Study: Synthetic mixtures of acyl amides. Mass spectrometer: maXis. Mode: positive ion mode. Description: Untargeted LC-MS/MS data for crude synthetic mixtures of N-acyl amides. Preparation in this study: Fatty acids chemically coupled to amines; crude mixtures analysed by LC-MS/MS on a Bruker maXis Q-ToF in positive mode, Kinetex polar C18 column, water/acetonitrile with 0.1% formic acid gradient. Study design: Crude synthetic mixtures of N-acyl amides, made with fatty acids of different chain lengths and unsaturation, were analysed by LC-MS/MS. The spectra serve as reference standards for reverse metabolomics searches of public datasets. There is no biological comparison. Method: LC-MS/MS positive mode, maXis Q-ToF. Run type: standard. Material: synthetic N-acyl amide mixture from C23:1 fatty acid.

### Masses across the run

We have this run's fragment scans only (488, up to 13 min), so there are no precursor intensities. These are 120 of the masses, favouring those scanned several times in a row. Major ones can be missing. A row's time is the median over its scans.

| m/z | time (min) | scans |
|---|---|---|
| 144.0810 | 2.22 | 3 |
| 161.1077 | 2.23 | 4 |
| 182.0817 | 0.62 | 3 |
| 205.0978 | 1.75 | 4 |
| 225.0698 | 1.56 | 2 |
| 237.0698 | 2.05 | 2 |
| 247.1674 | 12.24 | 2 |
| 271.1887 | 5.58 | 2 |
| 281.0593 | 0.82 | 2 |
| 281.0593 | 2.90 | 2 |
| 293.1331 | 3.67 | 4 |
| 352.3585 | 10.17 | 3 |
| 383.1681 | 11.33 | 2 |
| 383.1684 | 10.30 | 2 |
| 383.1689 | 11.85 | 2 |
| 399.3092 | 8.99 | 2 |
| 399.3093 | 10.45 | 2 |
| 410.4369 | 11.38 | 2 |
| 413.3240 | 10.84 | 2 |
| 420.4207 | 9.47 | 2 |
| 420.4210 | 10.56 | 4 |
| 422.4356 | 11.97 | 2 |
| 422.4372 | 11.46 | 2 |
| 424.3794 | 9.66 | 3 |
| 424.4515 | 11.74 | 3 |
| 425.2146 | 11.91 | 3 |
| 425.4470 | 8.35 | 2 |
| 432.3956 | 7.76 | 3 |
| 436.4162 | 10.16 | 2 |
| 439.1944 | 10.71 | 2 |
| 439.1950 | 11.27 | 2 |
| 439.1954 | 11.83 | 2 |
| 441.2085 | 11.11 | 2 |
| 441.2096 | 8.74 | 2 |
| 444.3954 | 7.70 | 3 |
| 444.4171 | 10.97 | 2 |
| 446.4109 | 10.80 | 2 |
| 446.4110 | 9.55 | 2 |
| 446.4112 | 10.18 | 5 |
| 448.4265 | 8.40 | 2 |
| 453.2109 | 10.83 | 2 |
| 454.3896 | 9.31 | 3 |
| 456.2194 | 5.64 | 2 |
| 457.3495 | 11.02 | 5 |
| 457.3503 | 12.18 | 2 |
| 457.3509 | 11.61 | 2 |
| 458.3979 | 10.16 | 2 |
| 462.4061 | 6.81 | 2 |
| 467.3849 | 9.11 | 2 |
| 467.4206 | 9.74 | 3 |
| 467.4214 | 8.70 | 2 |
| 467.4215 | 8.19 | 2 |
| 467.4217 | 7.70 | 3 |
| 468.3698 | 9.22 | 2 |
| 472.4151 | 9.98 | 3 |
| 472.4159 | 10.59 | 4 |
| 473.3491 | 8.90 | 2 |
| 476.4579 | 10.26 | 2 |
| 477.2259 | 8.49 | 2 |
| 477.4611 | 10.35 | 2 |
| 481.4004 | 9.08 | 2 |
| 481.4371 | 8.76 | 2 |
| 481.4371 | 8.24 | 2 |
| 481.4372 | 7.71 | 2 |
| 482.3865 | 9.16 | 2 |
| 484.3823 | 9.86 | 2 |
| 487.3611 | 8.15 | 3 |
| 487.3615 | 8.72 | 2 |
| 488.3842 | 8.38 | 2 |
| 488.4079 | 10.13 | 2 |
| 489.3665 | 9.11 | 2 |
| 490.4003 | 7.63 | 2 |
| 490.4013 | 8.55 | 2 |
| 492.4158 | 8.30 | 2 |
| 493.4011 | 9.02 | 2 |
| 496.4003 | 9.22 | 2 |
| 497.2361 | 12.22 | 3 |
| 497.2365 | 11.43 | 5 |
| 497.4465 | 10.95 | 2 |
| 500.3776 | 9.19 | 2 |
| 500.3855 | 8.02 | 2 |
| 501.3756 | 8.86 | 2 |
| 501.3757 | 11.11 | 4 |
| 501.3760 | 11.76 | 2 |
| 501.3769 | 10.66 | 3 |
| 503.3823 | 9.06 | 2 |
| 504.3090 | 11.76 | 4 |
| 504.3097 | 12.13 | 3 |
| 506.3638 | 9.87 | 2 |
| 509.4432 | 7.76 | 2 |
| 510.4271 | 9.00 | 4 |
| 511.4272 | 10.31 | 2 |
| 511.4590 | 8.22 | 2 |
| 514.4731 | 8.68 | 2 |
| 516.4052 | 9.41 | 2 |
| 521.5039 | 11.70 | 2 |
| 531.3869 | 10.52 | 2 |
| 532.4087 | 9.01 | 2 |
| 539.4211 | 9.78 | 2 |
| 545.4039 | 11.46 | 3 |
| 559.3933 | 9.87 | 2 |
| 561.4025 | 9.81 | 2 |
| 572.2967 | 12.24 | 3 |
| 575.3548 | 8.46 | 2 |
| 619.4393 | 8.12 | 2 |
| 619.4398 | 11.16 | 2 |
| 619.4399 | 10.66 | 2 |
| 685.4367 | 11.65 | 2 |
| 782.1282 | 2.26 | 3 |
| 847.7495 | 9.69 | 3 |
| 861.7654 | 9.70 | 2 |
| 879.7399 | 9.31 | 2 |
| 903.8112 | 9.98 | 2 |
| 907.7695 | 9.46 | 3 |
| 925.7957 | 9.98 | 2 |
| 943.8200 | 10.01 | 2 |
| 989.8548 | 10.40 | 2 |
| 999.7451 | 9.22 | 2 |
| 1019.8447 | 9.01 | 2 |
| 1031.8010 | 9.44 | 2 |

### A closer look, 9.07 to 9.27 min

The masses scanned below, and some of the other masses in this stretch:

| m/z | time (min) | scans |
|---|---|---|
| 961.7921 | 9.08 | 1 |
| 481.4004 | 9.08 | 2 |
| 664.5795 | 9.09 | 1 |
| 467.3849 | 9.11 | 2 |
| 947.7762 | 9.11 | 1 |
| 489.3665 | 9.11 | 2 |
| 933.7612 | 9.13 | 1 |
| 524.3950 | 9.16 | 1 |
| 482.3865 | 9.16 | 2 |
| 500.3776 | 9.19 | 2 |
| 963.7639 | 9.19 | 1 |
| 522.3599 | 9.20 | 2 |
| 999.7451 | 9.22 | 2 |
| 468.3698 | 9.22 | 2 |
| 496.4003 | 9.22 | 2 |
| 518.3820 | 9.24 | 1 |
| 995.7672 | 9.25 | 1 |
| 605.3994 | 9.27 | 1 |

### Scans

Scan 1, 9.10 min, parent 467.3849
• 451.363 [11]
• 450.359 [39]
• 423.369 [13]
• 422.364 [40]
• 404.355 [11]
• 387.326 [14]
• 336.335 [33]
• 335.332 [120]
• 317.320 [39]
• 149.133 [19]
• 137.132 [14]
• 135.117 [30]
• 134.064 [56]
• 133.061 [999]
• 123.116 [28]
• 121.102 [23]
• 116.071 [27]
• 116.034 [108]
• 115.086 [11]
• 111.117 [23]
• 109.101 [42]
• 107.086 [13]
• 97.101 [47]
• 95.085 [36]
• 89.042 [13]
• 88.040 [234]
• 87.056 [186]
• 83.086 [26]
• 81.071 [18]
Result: Assigned product ions: 133.061 C4H9N2O3+, 88.040 C3H6NO2+. Lipid FA 23:1 amide of asparagine (C27H50N2O4, [M+H]+), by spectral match. Class: N-acyl amide.

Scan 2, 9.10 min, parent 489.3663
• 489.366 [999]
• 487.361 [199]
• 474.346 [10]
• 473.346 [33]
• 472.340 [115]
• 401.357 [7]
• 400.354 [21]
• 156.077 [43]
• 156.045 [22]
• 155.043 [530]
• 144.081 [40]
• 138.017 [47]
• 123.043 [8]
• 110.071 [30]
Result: Appears at about the same time as scan 1, and together they fit one molecule, C27H50N2O4, as [M+H]+ there and [M+Na]+ here. Mass differences fit NH3 to 472.340. A weak lead: FA 23:1 amide of asparagine, C27H50N2O4, [M+Na]+. This ion alone may not settle the call. (p = 0.67)

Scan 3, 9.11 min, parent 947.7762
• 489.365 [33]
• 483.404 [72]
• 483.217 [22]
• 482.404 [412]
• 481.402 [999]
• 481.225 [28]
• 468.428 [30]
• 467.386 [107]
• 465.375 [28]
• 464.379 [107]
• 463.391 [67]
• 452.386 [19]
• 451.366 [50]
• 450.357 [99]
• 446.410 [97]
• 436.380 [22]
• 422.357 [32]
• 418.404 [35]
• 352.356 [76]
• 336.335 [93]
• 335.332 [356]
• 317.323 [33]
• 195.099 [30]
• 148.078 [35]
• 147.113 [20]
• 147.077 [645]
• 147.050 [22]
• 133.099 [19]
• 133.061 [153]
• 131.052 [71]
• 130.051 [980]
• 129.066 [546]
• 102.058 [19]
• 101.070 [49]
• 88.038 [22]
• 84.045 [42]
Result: By mass alone: 147.077 C5H11N2O3+, 130.051 C5H8NO3+, 129.066 C5H9N2O2+. No confident formula. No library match.

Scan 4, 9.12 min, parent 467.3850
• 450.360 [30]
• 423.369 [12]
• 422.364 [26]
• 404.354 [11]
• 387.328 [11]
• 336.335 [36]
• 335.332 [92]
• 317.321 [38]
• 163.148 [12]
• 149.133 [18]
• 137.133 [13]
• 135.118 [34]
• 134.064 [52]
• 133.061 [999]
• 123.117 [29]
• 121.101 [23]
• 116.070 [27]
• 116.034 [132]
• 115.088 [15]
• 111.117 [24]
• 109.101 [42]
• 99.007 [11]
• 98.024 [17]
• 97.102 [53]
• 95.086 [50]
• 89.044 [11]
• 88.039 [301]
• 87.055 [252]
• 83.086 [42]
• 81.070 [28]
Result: C27H50N2O4, seen as [M+H]+: FA 23:1 amide of asparagine. Class: N-acyl amide.

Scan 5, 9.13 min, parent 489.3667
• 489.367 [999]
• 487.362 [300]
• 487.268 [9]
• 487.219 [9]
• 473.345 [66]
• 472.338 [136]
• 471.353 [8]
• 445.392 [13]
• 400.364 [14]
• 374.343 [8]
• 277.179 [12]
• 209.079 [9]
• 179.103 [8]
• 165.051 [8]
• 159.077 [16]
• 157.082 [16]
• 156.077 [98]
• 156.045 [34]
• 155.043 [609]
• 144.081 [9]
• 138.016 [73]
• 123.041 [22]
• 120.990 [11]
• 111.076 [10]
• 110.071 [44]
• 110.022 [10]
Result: Elutes with scan 1, and the two masses fit one molecule, C27H50N2O4, as [M+H]+ there and [M+Na]+ here. A weak lead: FA 23:1 amide of asparagine, C27H50N2O4, [M+Na]+. This ion alone may not settle the call. (p = 0.67)

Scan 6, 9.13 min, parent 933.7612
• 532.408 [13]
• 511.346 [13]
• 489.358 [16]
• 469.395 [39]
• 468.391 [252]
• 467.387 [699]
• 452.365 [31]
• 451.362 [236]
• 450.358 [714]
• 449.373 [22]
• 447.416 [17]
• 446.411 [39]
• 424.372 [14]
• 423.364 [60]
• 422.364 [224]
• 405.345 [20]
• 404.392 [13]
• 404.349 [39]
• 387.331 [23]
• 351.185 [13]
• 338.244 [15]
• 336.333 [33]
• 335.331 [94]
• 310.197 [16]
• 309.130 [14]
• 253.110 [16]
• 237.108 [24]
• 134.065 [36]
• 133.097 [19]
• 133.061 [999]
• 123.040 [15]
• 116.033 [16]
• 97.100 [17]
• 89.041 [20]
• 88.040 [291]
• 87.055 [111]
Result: Appears at about the same time as scan 1, and together they fit one molecule, C27H50N2O4, as [M+H]+ there and [2M+H]+ here. A weak lead: FA 23:1 amide of asparagine, C27H50N2O4, [2M+H]+. This ion alone may not settle the call. (p = 0.50)

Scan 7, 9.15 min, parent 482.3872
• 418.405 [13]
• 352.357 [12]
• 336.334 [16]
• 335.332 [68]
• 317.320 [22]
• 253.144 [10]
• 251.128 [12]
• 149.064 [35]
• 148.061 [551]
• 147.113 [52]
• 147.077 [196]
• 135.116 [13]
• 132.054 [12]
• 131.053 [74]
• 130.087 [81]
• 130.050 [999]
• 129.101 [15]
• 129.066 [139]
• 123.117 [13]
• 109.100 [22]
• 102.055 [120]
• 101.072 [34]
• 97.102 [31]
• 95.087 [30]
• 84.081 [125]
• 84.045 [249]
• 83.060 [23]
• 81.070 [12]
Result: By mass alone: 148.061 C5H10NO4+, 147.077 C5H11N2O3+, 130.050 C5H8NO3+, 129.066 C5H9N2O2+, 84.045 C4H6NO+. Commonly read as 84.045 (glutamate or glutamine fragment), though other structures fit. No confident formula. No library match.

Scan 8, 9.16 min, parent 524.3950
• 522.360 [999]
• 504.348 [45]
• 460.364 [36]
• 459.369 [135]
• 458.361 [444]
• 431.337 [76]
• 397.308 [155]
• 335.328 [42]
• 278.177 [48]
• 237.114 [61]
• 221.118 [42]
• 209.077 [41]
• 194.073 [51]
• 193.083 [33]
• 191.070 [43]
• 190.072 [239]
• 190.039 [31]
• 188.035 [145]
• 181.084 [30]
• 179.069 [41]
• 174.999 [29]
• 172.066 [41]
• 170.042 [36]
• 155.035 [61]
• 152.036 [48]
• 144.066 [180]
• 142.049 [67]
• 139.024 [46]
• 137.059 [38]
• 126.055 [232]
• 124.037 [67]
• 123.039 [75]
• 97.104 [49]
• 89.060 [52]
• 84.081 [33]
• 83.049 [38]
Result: By mass alone: 144.066 C6H10NO3+, 89.060 C4H9O2+. No confident formula. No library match.

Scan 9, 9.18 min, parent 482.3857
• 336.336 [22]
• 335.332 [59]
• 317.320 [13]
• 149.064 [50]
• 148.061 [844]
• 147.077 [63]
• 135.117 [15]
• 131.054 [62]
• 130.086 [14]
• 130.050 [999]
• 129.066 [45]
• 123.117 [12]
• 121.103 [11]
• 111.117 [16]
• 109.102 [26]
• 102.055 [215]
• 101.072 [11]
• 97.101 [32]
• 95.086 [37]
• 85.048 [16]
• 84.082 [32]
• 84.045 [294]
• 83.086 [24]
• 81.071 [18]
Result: Fragments: 148.061 C5H10NO4+, 130.050 C5H8NO3+, 102.055 C4H8NO2+, 84.045 C4H6NO+. Lipid FA 23:1 amide of glutamic acid (C28H51NO5, [M+H]+), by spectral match. (N-acyl amide)

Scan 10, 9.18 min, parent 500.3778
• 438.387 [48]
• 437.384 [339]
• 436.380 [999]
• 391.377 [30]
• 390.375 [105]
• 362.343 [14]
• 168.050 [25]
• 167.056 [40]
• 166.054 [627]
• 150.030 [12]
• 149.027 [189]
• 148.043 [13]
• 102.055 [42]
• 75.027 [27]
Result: Likely formula C28H53NO4S ([M+H]+, ion C28H54NO4S+). (p = 0.99) Likely class: Carboxylic acids and derivatives.

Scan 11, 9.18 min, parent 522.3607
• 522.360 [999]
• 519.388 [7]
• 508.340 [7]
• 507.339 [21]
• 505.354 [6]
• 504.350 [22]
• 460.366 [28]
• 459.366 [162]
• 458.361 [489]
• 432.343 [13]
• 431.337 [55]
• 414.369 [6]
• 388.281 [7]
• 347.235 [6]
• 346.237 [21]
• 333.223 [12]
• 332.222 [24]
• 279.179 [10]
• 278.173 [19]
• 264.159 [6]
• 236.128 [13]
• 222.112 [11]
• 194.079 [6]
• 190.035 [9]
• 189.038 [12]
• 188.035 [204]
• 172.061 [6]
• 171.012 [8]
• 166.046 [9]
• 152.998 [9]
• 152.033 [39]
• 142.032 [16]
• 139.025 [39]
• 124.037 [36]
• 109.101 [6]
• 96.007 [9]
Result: Elutes with scan 10, and the two masses fit one molecule, C28H53NO4S, as [M+H]+ there and [M+Na]+ here. So this ion is probably C28H53NNaO4S+.

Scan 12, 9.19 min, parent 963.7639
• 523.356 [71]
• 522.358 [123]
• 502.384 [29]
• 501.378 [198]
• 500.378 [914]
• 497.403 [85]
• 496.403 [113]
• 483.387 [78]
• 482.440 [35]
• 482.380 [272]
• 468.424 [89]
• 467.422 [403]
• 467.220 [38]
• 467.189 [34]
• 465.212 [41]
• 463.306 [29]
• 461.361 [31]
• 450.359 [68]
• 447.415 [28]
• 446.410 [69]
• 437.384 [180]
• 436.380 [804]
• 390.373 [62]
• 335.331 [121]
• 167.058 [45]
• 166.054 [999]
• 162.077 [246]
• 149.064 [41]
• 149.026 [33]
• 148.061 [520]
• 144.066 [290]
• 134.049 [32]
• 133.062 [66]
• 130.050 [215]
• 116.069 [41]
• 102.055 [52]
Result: Appears at about the same time as scan 9, and together they fit one molecule, C28H51NO5, as [M+H]+ there and [2M+H]+ here. So this ion is probably C56H103N2O10+.

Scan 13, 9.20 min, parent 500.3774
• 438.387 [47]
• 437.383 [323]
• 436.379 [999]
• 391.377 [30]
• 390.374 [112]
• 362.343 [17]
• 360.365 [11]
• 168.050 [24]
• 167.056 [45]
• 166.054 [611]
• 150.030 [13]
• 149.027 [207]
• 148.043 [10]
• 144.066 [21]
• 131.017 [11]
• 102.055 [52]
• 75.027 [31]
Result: Fragments: 436.379 C27H50NO3+, 390.374 C26H48NO+, 166.054 C5H12NO3S+, 149.027 C5H9O3S+. Likely formula C28H53NO4S ([M+H]+, ion C28H54NO4S+). (p = 0.99) Likely class: Carboxylic acids and derivatives.

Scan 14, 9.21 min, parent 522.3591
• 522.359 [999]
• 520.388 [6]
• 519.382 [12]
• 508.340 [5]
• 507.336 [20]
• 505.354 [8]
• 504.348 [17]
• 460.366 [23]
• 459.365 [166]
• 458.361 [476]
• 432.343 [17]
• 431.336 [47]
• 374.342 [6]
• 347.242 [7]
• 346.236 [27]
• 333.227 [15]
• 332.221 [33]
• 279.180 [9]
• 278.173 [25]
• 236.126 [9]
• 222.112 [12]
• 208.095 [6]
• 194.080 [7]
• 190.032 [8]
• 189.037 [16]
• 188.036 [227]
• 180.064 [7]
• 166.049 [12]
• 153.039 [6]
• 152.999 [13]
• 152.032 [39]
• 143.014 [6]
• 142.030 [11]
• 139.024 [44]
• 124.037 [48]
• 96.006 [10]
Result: Elutes with scan 10, and together they fit one molecule, C28H53NO4S, as [M+H]+ there and [M+Na]+ here. That would make the ion C28H53NNaO4S+.

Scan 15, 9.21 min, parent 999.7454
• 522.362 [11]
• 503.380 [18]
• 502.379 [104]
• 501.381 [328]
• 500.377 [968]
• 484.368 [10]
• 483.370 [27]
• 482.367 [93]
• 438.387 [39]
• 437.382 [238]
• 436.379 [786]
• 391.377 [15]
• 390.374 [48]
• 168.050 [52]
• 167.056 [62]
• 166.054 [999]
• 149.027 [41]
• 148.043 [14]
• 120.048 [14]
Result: Elutes with scan 10, and the two masses fit one molecule, C28H53NO4S, as [M+H]+ there and [2M+H]+ here. That would make the ion C56H107N2O8S2+.

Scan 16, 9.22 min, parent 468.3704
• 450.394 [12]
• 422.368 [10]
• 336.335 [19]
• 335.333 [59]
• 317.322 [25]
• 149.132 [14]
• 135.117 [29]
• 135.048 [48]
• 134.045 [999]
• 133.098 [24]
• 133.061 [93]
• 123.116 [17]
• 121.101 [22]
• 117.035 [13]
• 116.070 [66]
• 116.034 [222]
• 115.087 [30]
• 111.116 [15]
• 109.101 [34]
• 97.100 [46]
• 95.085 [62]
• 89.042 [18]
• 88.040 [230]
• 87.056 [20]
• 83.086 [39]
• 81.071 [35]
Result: Assigned product ions: 134.045 C4H8NO4+, 116.034 C4H6NO3+, 88.040 C3H6NO2+. Likely formula C27H49NO5 ([M+H]+, ion C27H50NO5+). (p = 1.00) Likely class: Carboxylic acids and derivatives.

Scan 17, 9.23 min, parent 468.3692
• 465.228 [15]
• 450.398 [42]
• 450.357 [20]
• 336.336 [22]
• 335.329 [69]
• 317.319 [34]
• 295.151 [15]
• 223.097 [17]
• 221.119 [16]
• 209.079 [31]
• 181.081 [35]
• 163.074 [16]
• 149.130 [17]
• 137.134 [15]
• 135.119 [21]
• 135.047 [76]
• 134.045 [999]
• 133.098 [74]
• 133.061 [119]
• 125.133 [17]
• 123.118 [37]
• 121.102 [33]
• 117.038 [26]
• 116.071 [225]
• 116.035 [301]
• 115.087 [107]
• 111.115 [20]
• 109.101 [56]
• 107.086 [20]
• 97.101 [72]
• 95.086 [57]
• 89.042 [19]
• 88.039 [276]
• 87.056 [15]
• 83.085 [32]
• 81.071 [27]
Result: Likely formula C27H49NO5 ([M+H]+, ion C27H50NO5+). (p = 0.99) Likely class: Carboxylic acids and derivatives.

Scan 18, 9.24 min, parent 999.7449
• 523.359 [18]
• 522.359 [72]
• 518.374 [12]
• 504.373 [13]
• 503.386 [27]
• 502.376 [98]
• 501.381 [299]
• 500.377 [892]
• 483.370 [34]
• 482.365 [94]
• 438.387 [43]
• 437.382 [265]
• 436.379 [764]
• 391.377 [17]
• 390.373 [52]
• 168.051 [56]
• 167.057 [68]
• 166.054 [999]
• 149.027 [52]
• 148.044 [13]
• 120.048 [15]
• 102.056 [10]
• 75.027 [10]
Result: Elutes with scan 10, and together they fit one molecule, C28H53NO4S, as [M+H]+ there and [2M+H]+ here. So this ion is probably C56H107N2O8S2+.

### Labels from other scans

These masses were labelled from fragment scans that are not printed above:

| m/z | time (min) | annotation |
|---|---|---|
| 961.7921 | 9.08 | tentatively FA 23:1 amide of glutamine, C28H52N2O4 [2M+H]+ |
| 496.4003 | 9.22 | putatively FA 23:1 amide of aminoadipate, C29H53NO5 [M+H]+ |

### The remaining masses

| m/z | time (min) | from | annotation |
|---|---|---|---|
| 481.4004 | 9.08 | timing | probably [M+H]+ of the molecule that gives 961.7921 (tentatively FA 23:1 amide of glutamine) |
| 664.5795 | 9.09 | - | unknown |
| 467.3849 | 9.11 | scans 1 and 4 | putatively FA 23:1 amide of asparagine, C27H50N2O4 [M+H]+ |
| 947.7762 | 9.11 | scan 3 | unknown |
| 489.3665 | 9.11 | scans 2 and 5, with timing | probably [M+Na]+ of the molecule that gives 467.3849 (putatively FA 23:1 amide of asparagine) |
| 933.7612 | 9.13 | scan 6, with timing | probably [2M+H]+ of the molecule that gives 467.3849 (putatively FA 23:1 amide of asparagine) |
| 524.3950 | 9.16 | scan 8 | unknown |
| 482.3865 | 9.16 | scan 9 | putatively FA 23:1 amide of glutamic acid, C28H51NO5 [M+H]+ |
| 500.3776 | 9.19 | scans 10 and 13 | probably C28H53NO4S [M+H]+ |
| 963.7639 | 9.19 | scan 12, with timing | probably [2M+H]+ of the molecule that gives 482.3865 (putatively FA 23:1 amide of glutamic acid) |
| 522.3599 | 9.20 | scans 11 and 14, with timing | probably [M+Na]+ of the molecule that gives 500.3776 (C28H53NO4S) |
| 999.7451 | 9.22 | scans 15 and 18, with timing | probably [2M+H]+ of the molecule that gives 500.3776 (C28H53NO4S) |
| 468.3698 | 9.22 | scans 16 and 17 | probably C27H49NO5 [M+H]+ |
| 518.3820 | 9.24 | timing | probably [M+Na]+ of the molecule that gives 496.4003 (putatively FA 23:1 amide of aminoadipate) |
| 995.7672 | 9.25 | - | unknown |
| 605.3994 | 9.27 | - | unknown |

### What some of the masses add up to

- At 9.08 min, 2 masses probably come from one molecule, tentatively FA 23:1 amide of glutamine (C28H52N2O4): 961.7921 [2M+H]+ and 481.4004 [M+H]+.
- At 9.11 min, 3 masses probably come from one molecule, putatively FA 23:1 amide of asparagine (C27H50N2O4): 467.3849 [M+H]+, 489.3665 [M+Na]+ and 933.7612 [2M+H]+.
- At 9.16 min, 2 masses probably come from one molecule, putatively FA 23:1 amide of glutamic acid (C28H51NO5): 482.3865 [M+H]+ and 963.7639 [2M+H]+.
- At 9.19 min, 3 masses probably come from one molecule, C28H53NO4S: 500.3776 [M+H]+, 522.3599 [M+Na]+ and 999.7451 [2M+H]+.
- At 9.22 min, 2 masses probably come from one molecule, putatively FA 23:1 amide of aminoadipate (C29H53NO5): 496.4003 [M+H]+ and 518.3820 [M+Na]+.